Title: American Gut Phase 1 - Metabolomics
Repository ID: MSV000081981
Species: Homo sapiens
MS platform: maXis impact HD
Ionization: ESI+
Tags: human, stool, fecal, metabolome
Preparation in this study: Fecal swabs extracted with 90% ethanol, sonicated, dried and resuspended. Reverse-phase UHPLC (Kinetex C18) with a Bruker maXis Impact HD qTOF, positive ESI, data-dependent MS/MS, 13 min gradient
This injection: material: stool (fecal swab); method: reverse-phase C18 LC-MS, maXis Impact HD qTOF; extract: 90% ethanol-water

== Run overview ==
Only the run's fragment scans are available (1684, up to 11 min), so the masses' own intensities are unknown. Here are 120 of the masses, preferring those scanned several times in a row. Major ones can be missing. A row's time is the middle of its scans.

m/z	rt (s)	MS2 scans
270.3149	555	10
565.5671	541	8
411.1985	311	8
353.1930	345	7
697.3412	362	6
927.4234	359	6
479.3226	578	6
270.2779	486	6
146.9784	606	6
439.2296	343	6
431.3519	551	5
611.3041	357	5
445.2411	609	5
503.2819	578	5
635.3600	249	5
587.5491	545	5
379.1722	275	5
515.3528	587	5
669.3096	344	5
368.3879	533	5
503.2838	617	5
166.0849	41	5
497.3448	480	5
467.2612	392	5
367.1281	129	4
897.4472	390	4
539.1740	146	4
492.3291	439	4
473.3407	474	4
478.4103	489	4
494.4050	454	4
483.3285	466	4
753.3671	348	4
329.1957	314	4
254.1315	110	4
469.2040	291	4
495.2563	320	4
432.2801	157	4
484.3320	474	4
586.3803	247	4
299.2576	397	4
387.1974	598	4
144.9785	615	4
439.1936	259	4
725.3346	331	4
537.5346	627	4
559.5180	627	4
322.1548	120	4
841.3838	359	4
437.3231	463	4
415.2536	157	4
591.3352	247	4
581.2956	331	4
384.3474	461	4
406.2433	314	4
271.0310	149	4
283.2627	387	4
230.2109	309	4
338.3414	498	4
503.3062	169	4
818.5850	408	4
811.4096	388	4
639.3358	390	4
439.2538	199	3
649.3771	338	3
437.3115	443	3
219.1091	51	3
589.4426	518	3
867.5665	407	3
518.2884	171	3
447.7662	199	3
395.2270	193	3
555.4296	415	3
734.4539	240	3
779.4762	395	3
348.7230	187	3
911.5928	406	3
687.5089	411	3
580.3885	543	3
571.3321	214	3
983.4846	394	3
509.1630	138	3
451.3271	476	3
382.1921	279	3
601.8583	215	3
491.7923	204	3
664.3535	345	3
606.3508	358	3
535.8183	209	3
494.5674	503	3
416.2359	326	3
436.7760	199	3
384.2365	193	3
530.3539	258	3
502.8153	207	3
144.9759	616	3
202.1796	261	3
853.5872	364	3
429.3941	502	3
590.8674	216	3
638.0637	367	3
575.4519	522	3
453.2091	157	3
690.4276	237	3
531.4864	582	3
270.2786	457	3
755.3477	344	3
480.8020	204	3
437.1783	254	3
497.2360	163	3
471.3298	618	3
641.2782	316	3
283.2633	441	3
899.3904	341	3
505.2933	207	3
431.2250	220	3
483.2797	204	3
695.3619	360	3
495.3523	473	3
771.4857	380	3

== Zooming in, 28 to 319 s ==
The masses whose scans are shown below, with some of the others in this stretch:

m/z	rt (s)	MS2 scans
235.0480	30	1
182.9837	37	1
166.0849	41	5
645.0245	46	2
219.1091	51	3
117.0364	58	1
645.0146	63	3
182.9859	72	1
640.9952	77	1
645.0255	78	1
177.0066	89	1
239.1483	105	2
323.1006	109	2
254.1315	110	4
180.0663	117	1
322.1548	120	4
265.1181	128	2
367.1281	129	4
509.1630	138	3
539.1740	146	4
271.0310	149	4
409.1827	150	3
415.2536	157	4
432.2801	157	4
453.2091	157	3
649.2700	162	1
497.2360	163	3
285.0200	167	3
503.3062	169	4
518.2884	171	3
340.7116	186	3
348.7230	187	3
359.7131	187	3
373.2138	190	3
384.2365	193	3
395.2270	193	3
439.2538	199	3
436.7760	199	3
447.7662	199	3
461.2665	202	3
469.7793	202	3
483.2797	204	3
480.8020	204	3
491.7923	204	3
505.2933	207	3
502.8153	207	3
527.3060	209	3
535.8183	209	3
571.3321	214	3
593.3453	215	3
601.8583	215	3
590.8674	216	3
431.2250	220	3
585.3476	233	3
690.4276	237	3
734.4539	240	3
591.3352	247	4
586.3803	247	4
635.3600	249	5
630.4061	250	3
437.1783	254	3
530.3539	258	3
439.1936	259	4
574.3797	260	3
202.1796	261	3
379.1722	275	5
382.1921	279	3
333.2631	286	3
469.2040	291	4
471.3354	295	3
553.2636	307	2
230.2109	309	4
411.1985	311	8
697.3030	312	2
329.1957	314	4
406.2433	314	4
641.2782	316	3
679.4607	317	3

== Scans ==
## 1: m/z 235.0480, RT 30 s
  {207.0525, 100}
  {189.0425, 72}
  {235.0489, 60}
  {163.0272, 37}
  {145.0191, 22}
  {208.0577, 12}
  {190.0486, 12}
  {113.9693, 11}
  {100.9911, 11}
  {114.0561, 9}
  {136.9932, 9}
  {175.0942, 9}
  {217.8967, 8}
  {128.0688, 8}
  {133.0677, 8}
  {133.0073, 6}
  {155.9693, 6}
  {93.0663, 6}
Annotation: Likely metal adduct ion. Confidence 0.90.

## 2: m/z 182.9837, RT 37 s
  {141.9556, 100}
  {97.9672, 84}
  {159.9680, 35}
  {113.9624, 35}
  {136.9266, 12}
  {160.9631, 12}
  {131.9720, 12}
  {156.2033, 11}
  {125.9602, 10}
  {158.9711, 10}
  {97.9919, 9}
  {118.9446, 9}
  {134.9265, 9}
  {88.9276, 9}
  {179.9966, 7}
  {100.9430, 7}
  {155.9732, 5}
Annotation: Likely inorganic or metal-containing ion. Confidence 0.80.

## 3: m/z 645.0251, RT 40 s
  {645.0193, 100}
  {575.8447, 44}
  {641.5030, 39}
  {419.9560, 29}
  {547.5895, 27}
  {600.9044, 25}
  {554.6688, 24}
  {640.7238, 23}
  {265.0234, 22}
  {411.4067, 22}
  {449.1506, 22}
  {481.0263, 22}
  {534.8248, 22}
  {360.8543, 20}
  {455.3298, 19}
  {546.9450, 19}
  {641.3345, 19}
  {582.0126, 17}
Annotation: Likely inorganic or metal-containing ion. Confidence 0.65.

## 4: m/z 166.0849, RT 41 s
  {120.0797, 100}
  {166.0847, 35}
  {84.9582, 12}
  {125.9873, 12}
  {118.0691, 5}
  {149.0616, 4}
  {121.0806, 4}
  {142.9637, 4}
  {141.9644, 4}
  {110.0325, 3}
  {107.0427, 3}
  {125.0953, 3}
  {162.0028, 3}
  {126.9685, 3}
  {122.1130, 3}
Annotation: Tentative composition C7H13NNaO2+. A better scan would help confirm this.

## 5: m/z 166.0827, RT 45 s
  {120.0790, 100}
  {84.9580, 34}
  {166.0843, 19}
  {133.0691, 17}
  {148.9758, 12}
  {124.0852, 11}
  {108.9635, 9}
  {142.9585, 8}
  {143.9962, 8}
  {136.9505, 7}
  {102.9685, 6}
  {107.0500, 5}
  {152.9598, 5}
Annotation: Ion C7H13NNaO2+, likely [M+Na]+ of C7H13NO2; structure open. A better scan would help confirm this. Confidence 0.72.
Assigned peaks: 166.0843 C7H13NNaO2+ precursor; 120.0790 C6H11NNa+

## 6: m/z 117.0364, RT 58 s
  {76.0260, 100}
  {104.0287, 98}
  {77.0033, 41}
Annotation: Tentative composition C5H9OS+.

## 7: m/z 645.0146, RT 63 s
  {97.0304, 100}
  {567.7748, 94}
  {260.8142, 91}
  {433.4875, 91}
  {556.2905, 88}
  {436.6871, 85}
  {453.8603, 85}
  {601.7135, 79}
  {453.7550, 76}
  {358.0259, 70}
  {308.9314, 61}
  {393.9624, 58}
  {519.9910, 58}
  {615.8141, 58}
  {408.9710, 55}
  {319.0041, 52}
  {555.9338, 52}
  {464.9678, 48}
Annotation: Likely inorganic or metal-containing ion. Confidence 0.65.

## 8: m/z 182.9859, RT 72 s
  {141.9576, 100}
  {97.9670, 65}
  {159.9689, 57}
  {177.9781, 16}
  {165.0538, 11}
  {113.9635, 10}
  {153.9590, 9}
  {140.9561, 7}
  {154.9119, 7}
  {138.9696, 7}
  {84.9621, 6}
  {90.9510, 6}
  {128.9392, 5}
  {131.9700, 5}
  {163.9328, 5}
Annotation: Likely inorganic or metal-containing ion. Confidence 0.80.

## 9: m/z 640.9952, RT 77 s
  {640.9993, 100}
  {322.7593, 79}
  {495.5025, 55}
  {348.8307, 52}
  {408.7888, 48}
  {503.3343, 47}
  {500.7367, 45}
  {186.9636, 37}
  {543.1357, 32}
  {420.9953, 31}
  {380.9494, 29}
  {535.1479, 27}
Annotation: Likely inorganic or metal-containing ion. Confidence 0.65.

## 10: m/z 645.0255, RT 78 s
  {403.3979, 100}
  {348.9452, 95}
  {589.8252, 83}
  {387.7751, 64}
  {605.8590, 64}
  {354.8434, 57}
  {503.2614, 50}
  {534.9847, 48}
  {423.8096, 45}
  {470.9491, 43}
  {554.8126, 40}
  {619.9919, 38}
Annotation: Likely inorganic or metal-containing ion. Confidence 0.65.

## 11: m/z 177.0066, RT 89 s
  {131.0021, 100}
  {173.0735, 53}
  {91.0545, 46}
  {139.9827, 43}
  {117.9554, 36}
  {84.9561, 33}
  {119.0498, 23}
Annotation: Likely metal adduct ion. A better scan would help confirm this. Confidence 0.92.

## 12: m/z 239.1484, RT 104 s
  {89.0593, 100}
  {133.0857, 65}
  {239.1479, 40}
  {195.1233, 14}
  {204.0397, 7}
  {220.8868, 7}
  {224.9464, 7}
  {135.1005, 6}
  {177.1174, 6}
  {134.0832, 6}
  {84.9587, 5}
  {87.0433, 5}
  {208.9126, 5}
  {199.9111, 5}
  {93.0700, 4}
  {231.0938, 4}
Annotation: [M+H]+ of C10H22O6; best candidate, uncertain: pentaethylene glycol, OCCOCCOCCOCCOCCO. Confidence 0.56.
Ranked candidates for C10H22O6 [M+H]+: pentaethylene glycol, OCCOCCOCCOCCOCCO: 0.56; not listed: 0.44
Assigned peaks: 239.1479 C10H23O6+ precursor; 195.1233 C8H19O5+; 135.1005 C6H15O3+; 133.0857 C6H13O3+; 93.0700 C7H9+; 89.0593 C4H9O2+; 87.0433 C4H7O2+

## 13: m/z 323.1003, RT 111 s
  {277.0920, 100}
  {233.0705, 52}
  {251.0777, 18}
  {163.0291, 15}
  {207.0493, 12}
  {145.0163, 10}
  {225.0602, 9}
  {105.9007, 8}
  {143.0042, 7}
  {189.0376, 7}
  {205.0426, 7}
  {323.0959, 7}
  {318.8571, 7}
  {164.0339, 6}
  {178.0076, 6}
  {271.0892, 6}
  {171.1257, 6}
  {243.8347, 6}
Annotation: Likely metal adduct ion. Confidence 0.51.

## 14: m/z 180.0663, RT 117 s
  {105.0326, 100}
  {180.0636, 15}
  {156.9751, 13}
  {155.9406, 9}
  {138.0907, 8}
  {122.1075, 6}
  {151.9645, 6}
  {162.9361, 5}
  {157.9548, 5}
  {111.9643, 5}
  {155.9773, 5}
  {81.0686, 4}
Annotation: Composition C9H10NO3+; not identified further. Confidence 0.93. Class: Benzene and substituted derivatives. A better scan would help confirm this.
Assigned peaks: 180.0636 C9H10NO3+ precursor; 105.0326 C7H5O+

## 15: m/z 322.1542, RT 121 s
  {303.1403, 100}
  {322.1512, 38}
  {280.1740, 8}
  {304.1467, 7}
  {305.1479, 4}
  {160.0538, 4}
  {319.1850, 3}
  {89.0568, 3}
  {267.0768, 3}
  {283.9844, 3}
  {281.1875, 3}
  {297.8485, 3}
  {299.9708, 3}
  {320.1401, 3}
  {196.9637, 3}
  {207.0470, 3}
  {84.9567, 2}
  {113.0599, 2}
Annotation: Tentative composition C19H20N3O2+. A better scan would help confirm this.

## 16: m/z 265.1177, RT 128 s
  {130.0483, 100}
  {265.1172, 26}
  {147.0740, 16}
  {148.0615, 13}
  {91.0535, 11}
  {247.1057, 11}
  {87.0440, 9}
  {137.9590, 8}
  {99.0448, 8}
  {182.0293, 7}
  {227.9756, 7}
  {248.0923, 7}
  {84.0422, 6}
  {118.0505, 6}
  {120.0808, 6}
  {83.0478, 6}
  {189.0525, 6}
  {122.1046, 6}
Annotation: Likely Phenylacetylglutamine, NC(=O)CCC(NC(=O)Cc1ccccc1)C(=O)O (C13H16N2O4, [M+H]+). Much of the strong signal is not assigned to this ion.

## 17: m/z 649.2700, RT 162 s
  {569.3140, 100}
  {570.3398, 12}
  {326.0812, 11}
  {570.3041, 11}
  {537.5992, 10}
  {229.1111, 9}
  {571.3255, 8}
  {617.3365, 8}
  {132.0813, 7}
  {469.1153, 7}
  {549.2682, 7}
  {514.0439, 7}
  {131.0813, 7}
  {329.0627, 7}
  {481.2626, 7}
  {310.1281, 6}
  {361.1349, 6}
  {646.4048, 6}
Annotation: Losses from the precursor: SO3 to 569.3140. Small ions: 132.0813 C9H10N+, 131.0813 C5H11N2O2+. Formula: undetermined. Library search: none.

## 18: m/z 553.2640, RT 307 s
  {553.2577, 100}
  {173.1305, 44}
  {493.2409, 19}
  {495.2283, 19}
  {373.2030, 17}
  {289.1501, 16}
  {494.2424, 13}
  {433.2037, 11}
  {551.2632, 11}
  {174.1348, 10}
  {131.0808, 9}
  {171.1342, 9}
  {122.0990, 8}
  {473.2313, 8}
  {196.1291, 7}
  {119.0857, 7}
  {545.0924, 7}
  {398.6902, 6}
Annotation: Composition C26H42NaO11+; not identified further. A better scan would help confirm this.

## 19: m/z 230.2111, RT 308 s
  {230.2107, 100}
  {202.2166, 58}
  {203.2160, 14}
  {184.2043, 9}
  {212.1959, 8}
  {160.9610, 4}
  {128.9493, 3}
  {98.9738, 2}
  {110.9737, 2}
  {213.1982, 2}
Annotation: Ion C13H28NO2+, likely [M+H]+ of C13H27NO2; structure open. A better scan would help confirm this. Confidence 0.88.
Assigned peaks: 230.2107 C13H28NO2+ precursor; 202.2166 C12H28NO+

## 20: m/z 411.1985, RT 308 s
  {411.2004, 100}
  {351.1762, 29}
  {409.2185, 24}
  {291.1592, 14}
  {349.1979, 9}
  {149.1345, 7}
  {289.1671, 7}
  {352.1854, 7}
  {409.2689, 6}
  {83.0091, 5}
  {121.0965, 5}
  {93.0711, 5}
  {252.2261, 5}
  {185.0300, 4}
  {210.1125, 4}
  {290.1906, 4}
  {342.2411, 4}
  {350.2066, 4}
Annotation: Tentative composition C19H32NaO8+.

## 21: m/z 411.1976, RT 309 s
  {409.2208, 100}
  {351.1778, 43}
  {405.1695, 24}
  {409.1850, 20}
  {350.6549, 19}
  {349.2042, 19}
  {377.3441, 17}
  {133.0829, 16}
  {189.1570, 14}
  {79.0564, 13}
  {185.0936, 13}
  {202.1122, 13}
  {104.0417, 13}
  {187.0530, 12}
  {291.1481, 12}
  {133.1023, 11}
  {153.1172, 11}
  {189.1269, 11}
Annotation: Formula: undetermined. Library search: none.

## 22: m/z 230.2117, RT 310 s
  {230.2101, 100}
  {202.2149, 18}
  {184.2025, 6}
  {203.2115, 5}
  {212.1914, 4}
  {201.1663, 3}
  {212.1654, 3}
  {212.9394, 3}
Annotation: Composition C13H28NO2+; not identified further. A better scan would help confirm this.

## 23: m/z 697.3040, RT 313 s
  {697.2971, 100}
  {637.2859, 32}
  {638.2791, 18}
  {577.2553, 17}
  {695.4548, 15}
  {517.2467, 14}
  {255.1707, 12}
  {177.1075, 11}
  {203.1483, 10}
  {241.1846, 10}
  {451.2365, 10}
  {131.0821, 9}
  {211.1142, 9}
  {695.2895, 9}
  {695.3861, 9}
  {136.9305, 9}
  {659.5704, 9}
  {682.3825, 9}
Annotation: Formula: undetermined. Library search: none.

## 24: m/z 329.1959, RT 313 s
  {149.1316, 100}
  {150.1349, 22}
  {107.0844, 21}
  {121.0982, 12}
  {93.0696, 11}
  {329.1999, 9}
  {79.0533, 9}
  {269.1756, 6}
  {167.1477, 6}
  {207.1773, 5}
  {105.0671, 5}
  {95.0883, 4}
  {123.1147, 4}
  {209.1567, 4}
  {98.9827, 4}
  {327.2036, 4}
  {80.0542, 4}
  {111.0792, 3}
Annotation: Ion C17H29O6+, likely [M+H]+ of C17H28O6; structure open. A better scan would help confirm this. Confidence 0.88.
Assigned peaks: 269.1756 C15H25O4+; 149.1316 C11H17+; 107.0844 C8H11+; 93.0696 C7H9+; 79.0533 C6H7+

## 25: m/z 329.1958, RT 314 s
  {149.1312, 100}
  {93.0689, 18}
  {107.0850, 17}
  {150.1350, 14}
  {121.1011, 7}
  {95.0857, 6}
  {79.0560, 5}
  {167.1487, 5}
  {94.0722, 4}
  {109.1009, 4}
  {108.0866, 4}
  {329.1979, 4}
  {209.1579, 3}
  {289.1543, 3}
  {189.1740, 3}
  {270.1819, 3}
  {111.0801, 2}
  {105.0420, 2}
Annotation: Ion C17H29O6+, likely [M+H]+ of C17H28O6; structure open. Confidence 0.88. Class: Carboxylic acids and derivatives.
Assigned peaks: 329.1979 C17H29O6+ precursor; 149.1312 C11H17+; 121.1011 C9H13+; 109.1009 C8H13+; 107.0850 C8H11+; 95.0857 C7H11+; 93.0689 C7H9+

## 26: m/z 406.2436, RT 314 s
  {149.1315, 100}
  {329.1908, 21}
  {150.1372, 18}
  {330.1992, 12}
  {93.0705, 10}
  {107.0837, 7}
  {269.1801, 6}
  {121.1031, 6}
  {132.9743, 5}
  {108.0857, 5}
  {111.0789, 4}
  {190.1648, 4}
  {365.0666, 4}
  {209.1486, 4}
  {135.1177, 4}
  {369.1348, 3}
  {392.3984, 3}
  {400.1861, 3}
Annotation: Tentative composition C19H36NO8+. A better scan would help confirm this. Confidence 0.86.
Ranked candidates for C19H32O8 [M+NH4]+: icariside B5, CC1=CC(=O)CC(C)(C)C1(O)CCC(C)OC1OC(CO)C(O)C(O)C1O: 0.06; Rehmaionoside C, CC(=O)C=CC1(O)C(C)(C)CCCC1(C)OC1OC(CO)C(O)C(O)C1O: 0.04; not listed: 0.90
Assigned peaks: 149.1315 C11H17+; 93.0705 C7H9+

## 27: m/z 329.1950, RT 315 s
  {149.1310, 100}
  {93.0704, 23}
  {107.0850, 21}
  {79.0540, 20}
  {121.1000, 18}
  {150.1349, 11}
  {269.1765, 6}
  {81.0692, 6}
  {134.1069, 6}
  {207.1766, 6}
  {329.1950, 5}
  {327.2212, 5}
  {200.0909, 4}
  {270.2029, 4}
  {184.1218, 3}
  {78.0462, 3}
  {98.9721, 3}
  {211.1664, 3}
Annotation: Composition C17H29O6+; not identified further. A better scan would help confirm this.

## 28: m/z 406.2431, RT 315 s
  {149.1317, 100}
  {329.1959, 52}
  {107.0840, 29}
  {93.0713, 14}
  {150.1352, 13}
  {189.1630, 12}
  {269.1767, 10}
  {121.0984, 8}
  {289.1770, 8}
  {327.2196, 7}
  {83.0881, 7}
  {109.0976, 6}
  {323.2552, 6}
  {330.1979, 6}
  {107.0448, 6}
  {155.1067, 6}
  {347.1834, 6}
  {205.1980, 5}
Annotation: Tentative composition C19H36NO8+. A better scan would help confirm this. Confidence 0.83.
Assigned peaks: 329.1959 C17H29O6+; 269.1767 C18H23NO+•; 189.1630 C14H21+; 155.1067 C9H15O2+; 149.1317 C11H17+

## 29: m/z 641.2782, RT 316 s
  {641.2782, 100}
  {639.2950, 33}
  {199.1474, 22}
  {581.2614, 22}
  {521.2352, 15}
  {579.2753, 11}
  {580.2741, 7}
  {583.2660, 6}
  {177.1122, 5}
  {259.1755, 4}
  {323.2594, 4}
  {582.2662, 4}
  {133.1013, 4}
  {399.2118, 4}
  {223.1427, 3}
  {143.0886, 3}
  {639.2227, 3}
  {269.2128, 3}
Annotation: Tentative composition C29H46NaO14+. A better scan would help confirm this. Confidence 0.70.
Assigned peaks: 641.2782 C29H46NaO14+ precursor; 581.2614 C29H41O12+; 580.2741 C26H44O14+•; 579.2753 C28H44NaO11+; 399.2118 C22H32NaO5+; 323.2594 C20H35O3+; 199.1474 C15H19+; 133.1013 C10H13+

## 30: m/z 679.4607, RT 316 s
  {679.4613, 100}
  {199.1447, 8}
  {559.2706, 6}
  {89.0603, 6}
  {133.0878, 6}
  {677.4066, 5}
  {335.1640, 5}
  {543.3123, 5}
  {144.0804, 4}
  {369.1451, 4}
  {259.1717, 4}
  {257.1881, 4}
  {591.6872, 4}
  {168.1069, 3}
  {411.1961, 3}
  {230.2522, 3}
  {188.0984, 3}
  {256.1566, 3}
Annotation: Tentative composition C33H68NaO12+. This ion alone may not settle the call.

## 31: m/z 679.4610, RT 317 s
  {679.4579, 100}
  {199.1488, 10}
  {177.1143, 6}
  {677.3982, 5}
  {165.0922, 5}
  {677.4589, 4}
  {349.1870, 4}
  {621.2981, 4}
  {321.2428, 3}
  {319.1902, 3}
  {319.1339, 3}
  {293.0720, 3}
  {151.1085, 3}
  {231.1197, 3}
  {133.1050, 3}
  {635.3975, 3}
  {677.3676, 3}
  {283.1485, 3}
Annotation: Tentative composition C33H68NaO12+. This ion alone may not settle the call.

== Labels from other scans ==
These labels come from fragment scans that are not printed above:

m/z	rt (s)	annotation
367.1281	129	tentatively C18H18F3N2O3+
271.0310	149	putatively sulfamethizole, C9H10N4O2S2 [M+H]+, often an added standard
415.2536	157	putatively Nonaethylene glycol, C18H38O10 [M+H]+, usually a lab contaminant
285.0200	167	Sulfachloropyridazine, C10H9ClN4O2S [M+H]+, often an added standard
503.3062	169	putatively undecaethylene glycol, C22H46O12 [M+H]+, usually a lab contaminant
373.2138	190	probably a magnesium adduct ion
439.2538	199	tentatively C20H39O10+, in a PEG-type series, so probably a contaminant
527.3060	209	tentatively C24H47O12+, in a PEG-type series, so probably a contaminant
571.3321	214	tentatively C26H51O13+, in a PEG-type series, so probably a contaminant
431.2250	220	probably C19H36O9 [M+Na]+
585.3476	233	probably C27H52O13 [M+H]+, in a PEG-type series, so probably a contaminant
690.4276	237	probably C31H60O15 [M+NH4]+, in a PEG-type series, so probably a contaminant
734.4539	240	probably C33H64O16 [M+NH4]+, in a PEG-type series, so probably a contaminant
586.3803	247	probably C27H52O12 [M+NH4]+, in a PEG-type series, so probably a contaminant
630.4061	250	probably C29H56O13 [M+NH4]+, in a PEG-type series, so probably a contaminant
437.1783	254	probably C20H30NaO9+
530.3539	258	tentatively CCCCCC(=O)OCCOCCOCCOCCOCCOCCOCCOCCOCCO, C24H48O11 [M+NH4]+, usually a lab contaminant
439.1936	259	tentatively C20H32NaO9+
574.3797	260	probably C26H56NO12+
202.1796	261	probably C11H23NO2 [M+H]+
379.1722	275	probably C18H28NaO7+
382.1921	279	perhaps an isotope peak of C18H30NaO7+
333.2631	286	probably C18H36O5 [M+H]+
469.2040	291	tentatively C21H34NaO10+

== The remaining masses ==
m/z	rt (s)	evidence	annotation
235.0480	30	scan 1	probably a metal adduct ion
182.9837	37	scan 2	probably an inorganic or metal-containing ion
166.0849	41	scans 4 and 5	probably C7H13NO2 [M+Na]+
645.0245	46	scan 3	probably an inorganic or metal-containing ion
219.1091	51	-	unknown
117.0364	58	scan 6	tentatively C5H9OS+
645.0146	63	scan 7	probably an inorganic or metal-containing ion
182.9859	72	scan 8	probably an inorganic or metal-containing ion
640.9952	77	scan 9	probably an inorganic or metal-containing ion
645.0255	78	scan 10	probably an inorganic or metal-containing ion
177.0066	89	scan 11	probably a metal adduct ion
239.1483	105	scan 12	tentatively pentaethylene glycol, C10H22O6 [M+H]+, usually a lab contaminant
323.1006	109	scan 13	probably a metal adduct ion
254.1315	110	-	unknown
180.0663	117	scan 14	probably C9H10NO3+
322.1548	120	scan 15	tentatively C19H20N3O2+
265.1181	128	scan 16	likely Phenylacetylglutamine, C13H16N2O4 [M+H]+ (the spectrum may be mixed)
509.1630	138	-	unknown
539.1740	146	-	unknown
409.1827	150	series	probably a PEG-type polymer or detergent, one of a series 44.026 Da apart in neutral mass
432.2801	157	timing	probably [M+NH4]+ of the molecule that gives 415.2536 (putatively Nonaethylene glycol), usually a lab contaminant
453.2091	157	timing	probably [M+K]+ of the molecule that gives 415.2536 (putatively Nonaethylene glycol), usually a lab contaminant
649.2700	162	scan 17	unknown
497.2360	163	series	probably a PEG-type polymer or detergent, one of a series 44.026 Da apart in neutral mass
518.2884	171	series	probably a PEG-type polymer or detergent, one of a series 44.026 Da apart in neutral mass
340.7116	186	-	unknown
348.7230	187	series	probably a PEG-type polymer or detergent, one of a series 44.026 Da apart in neutral mass
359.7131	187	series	probably a PEG-type polymer or detergent, one of a series 44.026 Da apart in neutral mass
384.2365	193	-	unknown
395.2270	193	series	probably a PEG-type polymer or detergent, one of a series 44.026 Da apart in neutral mass
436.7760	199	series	probably a PEG-type polymer or detergent, one of a series 44.026 Da apart in neutral mass
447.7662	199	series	probably a PEG-type polymer or detergent, one of a series 44.026 Da apart in neutral mass
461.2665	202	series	probably a PEG-type polymer or detergent, one of a series 44.026 Da apart in neutral mass
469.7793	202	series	probably a PEG-type polymer or detergent, one of a series 44.026 Da apart in neutral mass
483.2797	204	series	probably a PEG-type polymer or detergent, one of a series 44.026 Da apart in neutral mass
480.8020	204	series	probably a PEG-type polymer or detergent, one of a series 44.026 Da apart in neutral mass
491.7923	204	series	probably a PEG-type polymer or detergent, one of a series 44.026 Da apart in neutral mass
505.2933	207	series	probably a PEG-type polymer or detergent, one of a series 44.026 Da apart in neutral mass
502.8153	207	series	probably a PEG-type polymer or detergent, one of a series 44.026 Da apart in neutral mass
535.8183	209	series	probably a PEG-type polymer or detergent, one of a series 44.026 Da apart in neutral mass
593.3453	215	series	probably a PEG-type polymer or detergent, one of a series 44.026 Da apart in neutral mass
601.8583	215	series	probably a PEG-type polymer or detergent, one of a series 44.026 Da apart in neutral mass
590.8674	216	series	probably a PEG-type polymer or detergent, one of a series 44.026 Da apart in neutral mass
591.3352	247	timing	probably [M+Na]+ of the molecule that gives 586.3803 (C27H52O12), in a PEG-type series, so probably a contaminant
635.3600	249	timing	probably [M+Na]+ of the molecule that gives 630.4061 (C29H56O13), in a PEG-type series, so probably a contaminant
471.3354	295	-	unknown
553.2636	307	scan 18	probably C26H42NaO11+
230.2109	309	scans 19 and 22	probably C13H27NO2 [M+H]+
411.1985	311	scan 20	tentatively C19H32NaO8+
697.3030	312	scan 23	unknown
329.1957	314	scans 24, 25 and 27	probably C17H28O6 [M+H]+
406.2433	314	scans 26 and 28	tentatively C19H36NO8+
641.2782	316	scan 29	tentatively C29H46NaO14+
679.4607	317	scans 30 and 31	tentatively C33H68NaO12+

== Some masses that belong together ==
- At 157 s, 3 masses probably come from one molecule, putatively Nonaethylene glycol (C18H38O10), usually a lab contaminant: 415.2536 [M+H]+, 432.2801 [M+NH4]+ and 453.2091 [M+K]+.
- At 247 s, 2 masses probably come from one molecule, C27H52O12, in a PEG-type series, so probably a contaminant: 586.3803 [M+NH4]+ and 591.3352 [M+Na]+.
- At 250 s, 2 masses probably come from one molecule, C29H56O13, in a PEG-type series, so probably a contaminant: 630.4061 [M+NH4]+ and 635.3600 [M+Na]+.